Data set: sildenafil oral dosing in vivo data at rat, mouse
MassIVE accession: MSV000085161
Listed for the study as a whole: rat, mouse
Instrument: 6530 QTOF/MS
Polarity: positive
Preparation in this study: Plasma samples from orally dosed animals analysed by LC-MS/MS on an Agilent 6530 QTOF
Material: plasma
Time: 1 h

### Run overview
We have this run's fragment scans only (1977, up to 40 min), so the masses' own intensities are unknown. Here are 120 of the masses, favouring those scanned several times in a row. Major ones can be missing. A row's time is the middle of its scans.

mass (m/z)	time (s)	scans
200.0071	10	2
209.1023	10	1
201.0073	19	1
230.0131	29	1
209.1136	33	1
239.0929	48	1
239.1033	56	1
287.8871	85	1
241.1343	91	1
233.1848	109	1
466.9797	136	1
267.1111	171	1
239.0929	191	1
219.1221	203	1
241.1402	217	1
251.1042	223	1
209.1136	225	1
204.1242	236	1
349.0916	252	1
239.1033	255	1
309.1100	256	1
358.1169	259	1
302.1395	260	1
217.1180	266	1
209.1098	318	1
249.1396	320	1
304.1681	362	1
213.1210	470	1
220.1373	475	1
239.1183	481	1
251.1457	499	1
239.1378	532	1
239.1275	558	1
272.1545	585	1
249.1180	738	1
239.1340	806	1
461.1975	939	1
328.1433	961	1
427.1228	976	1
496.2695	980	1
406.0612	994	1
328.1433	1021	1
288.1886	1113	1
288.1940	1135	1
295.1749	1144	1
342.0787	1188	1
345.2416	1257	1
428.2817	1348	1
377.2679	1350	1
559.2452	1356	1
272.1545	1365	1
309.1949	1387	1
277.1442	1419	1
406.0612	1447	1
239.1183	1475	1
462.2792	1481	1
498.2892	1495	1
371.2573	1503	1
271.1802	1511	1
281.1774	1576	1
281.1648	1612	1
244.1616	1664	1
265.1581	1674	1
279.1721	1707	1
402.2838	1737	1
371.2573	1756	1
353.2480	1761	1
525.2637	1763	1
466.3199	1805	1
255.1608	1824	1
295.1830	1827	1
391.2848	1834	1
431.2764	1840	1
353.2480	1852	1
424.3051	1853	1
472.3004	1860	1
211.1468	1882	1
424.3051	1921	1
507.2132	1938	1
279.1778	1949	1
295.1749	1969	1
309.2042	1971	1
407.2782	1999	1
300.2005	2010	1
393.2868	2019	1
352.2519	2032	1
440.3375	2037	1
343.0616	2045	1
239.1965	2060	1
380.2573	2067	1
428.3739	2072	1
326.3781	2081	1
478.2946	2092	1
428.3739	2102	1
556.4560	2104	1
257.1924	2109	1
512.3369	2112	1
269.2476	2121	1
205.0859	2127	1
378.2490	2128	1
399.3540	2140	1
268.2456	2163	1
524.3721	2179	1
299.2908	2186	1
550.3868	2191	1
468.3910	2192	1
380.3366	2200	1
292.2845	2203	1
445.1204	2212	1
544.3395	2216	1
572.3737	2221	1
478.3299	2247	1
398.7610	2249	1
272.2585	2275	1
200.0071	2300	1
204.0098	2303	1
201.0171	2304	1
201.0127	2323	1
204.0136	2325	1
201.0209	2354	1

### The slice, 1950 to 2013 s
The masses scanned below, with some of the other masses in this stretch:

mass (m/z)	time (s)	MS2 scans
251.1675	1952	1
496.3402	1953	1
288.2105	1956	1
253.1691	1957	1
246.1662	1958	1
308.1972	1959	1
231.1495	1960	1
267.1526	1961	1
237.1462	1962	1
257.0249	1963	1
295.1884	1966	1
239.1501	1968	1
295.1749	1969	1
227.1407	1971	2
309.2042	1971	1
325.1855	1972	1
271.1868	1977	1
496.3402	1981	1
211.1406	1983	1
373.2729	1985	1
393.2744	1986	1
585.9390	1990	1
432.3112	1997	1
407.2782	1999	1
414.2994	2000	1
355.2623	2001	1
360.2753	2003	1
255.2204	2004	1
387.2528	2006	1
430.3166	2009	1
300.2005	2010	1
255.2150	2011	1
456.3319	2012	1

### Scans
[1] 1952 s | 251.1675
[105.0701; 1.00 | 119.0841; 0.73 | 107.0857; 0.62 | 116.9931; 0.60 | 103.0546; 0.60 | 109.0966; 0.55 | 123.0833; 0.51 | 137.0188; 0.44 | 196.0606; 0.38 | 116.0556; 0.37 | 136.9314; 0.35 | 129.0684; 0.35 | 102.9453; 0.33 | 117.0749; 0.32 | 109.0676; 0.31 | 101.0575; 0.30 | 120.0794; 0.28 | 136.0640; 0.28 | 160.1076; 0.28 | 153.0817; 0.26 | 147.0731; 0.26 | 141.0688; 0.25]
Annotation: Not annotated.

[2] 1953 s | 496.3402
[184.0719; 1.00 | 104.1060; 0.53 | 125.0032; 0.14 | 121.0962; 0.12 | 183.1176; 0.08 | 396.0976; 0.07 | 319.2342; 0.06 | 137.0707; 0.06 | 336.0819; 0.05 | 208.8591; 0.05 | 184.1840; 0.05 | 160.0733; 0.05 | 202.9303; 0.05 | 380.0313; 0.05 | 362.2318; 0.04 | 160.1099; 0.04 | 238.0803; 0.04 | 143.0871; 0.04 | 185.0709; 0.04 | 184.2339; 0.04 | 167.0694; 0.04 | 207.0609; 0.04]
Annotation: Ion formula C24H51NO7P+; adduct and structure open.

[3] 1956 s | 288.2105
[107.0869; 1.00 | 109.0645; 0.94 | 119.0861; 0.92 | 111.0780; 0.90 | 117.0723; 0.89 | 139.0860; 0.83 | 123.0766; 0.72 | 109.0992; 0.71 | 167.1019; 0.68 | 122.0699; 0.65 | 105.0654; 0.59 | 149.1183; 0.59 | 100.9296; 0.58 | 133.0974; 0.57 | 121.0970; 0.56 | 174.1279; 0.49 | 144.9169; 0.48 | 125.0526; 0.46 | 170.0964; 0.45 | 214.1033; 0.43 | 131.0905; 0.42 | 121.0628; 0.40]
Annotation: Unknown.

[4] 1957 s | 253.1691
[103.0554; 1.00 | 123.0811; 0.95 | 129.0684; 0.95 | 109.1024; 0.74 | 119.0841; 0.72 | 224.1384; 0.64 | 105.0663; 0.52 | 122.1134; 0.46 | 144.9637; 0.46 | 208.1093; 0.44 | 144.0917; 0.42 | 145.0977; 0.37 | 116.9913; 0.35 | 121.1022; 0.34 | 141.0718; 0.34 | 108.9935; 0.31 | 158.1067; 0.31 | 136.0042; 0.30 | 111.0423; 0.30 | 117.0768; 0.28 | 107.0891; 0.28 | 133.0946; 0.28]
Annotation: By mass alone: 121.1022 C9H13+, 105.0663 C3H9N2O2+.

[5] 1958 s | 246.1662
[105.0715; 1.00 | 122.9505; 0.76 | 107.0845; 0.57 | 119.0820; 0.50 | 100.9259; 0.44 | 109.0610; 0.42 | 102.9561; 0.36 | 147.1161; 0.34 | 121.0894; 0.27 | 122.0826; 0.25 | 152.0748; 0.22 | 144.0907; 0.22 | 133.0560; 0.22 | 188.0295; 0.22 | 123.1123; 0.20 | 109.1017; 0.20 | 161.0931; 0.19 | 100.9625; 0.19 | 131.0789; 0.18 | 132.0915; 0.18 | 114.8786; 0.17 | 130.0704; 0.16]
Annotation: Unknown.

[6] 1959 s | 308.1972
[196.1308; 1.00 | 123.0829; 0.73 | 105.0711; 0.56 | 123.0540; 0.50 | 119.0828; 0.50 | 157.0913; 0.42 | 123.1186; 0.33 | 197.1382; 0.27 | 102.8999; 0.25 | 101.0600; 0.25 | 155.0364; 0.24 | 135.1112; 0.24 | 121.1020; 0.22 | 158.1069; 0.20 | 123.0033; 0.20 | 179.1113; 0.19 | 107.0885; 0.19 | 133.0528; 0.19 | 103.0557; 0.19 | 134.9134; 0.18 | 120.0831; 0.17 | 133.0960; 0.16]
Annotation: By mass alone: 121.1020 C9H13+, 101.0600 C5H9O2+.

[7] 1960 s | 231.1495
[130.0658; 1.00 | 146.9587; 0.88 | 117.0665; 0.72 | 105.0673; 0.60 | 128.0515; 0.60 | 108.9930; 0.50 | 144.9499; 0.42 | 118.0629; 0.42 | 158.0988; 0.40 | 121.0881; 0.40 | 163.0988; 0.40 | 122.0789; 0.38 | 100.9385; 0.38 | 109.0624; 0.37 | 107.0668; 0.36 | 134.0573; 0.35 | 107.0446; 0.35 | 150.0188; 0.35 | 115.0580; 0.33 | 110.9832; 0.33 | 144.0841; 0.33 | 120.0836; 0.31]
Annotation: C14H19N2O+; most likely C14H18N2O as [M+H]+. No structure assigned. Some main peaks are unassigned, so the spectrum may be mixed.

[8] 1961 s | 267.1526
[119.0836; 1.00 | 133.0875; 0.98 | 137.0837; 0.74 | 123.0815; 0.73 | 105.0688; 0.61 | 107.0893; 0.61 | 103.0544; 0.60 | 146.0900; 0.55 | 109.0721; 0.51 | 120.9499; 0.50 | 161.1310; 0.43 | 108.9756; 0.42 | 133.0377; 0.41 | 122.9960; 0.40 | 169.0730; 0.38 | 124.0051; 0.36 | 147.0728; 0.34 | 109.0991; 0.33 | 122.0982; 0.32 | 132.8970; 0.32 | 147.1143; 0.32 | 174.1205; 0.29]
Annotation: By mass alone: 103.0544 C8H7+.

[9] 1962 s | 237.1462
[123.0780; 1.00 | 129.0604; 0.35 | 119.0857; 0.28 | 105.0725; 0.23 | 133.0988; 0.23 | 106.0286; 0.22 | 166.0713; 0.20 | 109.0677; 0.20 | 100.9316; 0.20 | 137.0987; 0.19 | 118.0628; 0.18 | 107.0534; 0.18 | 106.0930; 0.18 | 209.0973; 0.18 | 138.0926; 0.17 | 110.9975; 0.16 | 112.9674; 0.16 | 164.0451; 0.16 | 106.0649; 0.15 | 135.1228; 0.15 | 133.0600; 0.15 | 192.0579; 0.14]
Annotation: Best ion formula, uncertain: C12H22NaO3+. Some main peaks are unassigned, so the spectrum may be mixed.

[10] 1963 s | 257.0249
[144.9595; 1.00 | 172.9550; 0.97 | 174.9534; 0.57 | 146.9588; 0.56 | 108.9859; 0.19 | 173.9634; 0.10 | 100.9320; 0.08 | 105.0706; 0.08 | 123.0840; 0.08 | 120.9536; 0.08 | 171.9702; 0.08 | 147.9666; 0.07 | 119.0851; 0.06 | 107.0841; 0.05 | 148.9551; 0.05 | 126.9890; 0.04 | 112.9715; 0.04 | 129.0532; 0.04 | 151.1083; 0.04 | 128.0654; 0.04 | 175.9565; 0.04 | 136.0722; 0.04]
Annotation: Reads as inorganic or metal-containing ion. Confidence 0.80.

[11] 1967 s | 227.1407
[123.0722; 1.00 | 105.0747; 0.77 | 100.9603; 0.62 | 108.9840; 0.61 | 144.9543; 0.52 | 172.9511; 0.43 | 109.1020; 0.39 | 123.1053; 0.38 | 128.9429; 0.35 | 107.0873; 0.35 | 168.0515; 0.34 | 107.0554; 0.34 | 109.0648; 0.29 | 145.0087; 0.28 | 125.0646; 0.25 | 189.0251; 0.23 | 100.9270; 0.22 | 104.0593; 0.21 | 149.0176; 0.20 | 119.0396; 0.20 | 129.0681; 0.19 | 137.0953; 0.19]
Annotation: By mass alone: 109.1020 C8H13+.

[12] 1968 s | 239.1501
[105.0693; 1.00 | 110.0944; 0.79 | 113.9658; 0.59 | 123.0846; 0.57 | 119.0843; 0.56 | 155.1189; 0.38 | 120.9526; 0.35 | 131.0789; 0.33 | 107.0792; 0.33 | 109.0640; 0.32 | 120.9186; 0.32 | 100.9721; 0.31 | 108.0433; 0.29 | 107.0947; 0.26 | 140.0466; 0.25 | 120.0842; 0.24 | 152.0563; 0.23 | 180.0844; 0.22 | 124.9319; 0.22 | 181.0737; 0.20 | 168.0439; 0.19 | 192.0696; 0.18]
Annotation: By mass alone: 155.1189 C8H15N2O+, 105.0693 C8H9+.

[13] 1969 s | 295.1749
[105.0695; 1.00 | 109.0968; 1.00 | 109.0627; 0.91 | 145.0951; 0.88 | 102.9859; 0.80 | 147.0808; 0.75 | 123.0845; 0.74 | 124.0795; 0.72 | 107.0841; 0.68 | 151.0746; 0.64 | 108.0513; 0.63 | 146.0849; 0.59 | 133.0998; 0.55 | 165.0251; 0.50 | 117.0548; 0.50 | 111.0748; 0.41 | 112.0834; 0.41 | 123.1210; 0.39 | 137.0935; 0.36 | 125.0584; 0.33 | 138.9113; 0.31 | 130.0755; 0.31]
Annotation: By mass alone: 117.0548 C5H9O3+.

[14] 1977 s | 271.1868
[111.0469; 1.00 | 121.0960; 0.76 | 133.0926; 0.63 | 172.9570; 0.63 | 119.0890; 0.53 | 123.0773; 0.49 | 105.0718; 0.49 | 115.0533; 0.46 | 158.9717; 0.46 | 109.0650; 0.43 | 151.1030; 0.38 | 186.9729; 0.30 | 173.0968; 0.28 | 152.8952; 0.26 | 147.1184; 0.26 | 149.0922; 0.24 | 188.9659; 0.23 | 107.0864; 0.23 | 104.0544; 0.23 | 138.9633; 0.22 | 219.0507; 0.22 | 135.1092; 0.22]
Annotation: By mass alone: 107.0864 C8H11+.

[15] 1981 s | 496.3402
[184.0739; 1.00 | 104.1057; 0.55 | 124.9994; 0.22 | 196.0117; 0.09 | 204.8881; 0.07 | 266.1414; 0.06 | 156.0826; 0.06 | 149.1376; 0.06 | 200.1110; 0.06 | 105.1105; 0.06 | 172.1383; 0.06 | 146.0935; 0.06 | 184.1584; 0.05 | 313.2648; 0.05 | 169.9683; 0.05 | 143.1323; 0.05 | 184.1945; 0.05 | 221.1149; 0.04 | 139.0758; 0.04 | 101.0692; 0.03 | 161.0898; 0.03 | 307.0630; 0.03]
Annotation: Ion formula C24H51NO7P+; adduct and structure open. Confidence 1.00. Likely class: Glycerophospholipids.
Peaks: 124.9994 C2H6O4P+; 184.0739 C5H15NO4P+

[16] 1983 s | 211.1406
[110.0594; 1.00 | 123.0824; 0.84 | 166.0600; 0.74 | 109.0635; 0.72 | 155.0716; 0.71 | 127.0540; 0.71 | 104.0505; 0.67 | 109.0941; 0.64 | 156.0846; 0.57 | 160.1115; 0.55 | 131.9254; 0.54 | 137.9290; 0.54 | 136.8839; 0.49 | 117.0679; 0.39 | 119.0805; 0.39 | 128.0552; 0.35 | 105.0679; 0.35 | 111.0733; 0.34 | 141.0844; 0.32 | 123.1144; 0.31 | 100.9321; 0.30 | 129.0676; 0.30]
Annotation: Not annotated.

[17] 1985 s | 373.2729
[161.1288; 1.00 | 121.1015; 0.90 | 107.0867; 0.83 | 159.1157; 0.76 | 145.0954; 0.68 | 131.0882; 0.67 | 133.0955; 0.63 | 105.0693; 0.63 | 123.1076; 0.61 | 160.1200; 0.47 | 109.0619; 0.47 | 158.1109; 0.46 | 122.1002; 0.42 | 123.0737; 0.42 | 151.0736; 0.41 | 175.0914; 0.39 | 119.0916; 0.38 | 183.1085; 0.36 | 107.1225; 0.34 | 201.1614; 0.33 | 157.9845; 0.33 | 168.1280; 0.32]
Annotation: By mass alone: 161.1288 C7H17N2O2+, 121.1015 C9H13+, 105.0693 C8H9+.

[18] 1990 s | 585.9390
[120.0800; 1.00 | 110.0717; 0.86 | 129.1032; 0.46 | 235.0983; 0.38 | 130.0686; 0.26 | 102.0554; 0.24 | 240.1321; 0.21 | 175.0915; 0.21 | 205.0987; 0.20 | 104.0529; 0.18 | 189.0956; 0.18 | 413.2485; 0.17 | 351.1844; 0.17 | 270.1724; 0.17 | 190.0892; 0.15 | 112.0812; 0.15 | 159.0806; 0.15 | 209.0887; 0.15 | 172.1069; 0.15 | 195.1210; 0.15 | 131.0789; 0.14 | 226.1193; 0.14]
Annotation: By mass alone: 129.1032 C6H13N2O+, 102.0554 C4H8NO2+.

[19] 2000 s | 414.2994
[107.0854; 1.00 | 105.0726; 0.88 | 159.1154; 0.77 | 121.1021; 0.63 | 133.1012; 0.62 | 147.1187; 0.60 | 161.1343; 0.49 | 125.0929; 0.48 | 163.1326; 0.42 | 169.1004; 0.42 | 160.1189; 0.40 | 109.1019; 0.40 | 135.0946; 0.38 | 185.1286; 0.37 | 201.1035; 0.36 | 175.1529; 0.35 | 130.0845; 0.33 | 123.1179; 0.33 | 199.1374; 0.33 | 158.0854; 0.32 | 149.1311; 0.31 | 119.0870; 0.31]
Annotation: Best ion formula, uncertain: C26H40NO3+. This scan alone may not settle the call. Some main peaks are unassigned, so the spectrum may be mixed.

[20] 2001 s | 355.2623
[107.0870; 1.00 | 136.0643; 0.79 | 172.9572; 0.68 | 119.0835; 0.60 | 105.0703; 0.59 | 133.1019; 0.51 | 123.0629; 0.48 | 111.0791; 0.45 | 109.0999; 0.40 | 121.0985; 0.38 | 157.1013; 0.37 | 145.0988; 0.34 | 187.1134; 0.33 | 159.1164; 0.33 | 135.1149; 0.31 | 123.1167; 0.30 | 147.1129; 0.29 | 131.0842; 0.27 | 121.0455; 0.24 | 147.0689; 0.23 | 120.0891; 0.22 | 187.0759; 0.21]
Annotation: By mass alone: 159.1164 C12H15+, 157.1013 C12H13+, 147.1129 C6H15N2O2+, 133.1019 C10H13+, 123.1167 C9H15+, 105.0703 C8H9+.

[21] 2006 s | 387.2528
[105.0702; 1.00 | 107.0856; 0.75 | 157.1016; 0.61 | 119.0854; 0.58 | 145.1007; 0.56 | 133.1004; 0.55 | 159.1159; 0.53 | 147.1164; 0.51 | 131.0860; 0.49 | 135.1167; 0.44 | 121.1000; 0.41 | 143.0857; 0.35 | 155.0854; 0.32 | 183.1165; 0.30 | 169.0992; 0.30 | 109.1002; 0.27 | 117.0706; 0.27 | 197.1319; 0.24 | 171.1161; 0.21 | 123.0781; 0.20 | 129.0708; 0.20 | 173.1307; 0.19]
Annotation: Ion formula C24H35O4+; adduct and structure open. Confidence 0.99.
Peaks: 105.0702 C8H9+; 107.0856 C8H11+; 117.0706 C9H9+; 119.0854 C9H11+; 129.0708 C10H9+; 131.0860 C10H11+; 135.1167 C10H15+; 143.0857 C11H11+; 145.1007 C11H13+; 147.1164 C11H15+; 155.0854 C12H11+; 157.1016 C12H13+; 183.1165 C14H15+; 197.1319 C15H17+ (loss of C9H18O4)
Chance of each structure for C24H34O4 [M+H]+: Medroxyprogesterone acetate, CC(=O)OC1(C(C)=O)CCC2C3CC(C)C4=CC(=O)CCC4(C)C3CCC21C (16%); Bufalin, CC12CCC(O)CC1CCC1C2CCC2(C)C(c3ccc(=O)oc3)CCC12O (12%); none of these (72%)

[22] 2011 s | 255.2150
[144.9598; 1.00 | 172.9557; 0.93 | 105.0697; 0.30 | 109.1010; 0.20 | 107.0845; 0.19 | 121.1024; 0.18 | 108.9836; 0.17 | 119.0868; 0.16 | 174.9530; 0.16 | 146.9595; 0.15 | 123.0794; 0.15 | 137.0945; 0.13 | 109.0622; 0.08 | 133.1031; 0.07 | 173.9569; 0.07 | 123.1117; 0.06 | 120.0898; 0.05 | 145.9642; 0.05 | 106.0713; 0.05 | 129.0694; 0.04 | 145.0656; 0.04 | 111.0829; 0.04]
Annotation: By mass alone: 109.1010 C8H13+.

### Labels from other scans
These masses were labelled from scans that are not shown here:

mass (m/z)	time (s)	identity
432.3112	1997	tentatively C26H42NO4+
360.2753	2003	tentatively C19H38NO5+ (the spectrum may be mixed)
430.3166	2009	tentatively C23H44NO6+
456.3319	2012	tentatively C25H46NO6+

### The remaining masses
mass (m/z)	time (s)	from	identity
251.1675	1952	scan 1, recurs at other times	no label (perhaps background, or a peak's tail)
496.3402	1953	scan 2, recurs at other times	probably C24H51NO7P+ (perhaps background, or a peak's tail)
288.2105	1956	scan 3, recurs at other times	no label (perhaps background, or a peak's tail)
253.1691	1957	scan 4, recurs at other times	no label (perhaps background, or a peak's tail)
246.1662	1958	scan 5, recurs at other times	no label (perhaps background, or a peak's tail)
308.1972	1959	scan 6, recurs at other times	no label (perhaps background, or a peak's tail)
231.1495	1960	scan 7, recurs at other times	probably C14H18N2O [M+H]+ (the spectrum may be mixed) (perhaps background, or a peak's tail)
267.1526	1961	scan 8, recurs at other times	no label (perhaps background, or a peak's tail)
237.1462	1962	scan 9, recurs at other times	tentatively C12H22NaO3+ (the spectrum may be mixed) (perhaps background, or a peak's tail)
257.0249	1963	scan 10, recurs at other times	probably an inorganic or metal-containing ion (perhaps background, or a peak's tail)
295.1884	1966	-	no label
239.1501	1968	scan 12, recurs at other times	no label (perhaps background, or a peak's tail)
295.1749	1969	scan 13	no label
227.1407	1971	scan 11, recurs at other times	no label (perhaps background, or a peak's tail)
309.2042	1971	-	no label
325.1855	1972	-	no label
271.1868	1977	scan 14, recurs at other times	no label (perhaps background, or a peak's tail)
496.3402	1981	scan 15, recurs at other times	C24H51NO7P+ (perhaps background, or a peak's tail)
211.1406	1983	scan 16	no label
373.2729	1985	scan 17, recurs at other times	no label (perhaps background, or a peak's tail)
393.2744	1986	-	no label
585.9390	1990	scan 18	no label
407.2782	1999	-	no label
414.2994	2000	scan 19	tentatively C26H40NO3+ (the spectrum may be mixed)
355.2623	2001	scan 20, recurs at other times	no label (perhaps background, or a peak's tail)
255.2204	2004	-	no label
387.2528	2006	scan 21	C24H35O4+
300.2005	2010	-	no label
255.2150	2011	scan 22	no label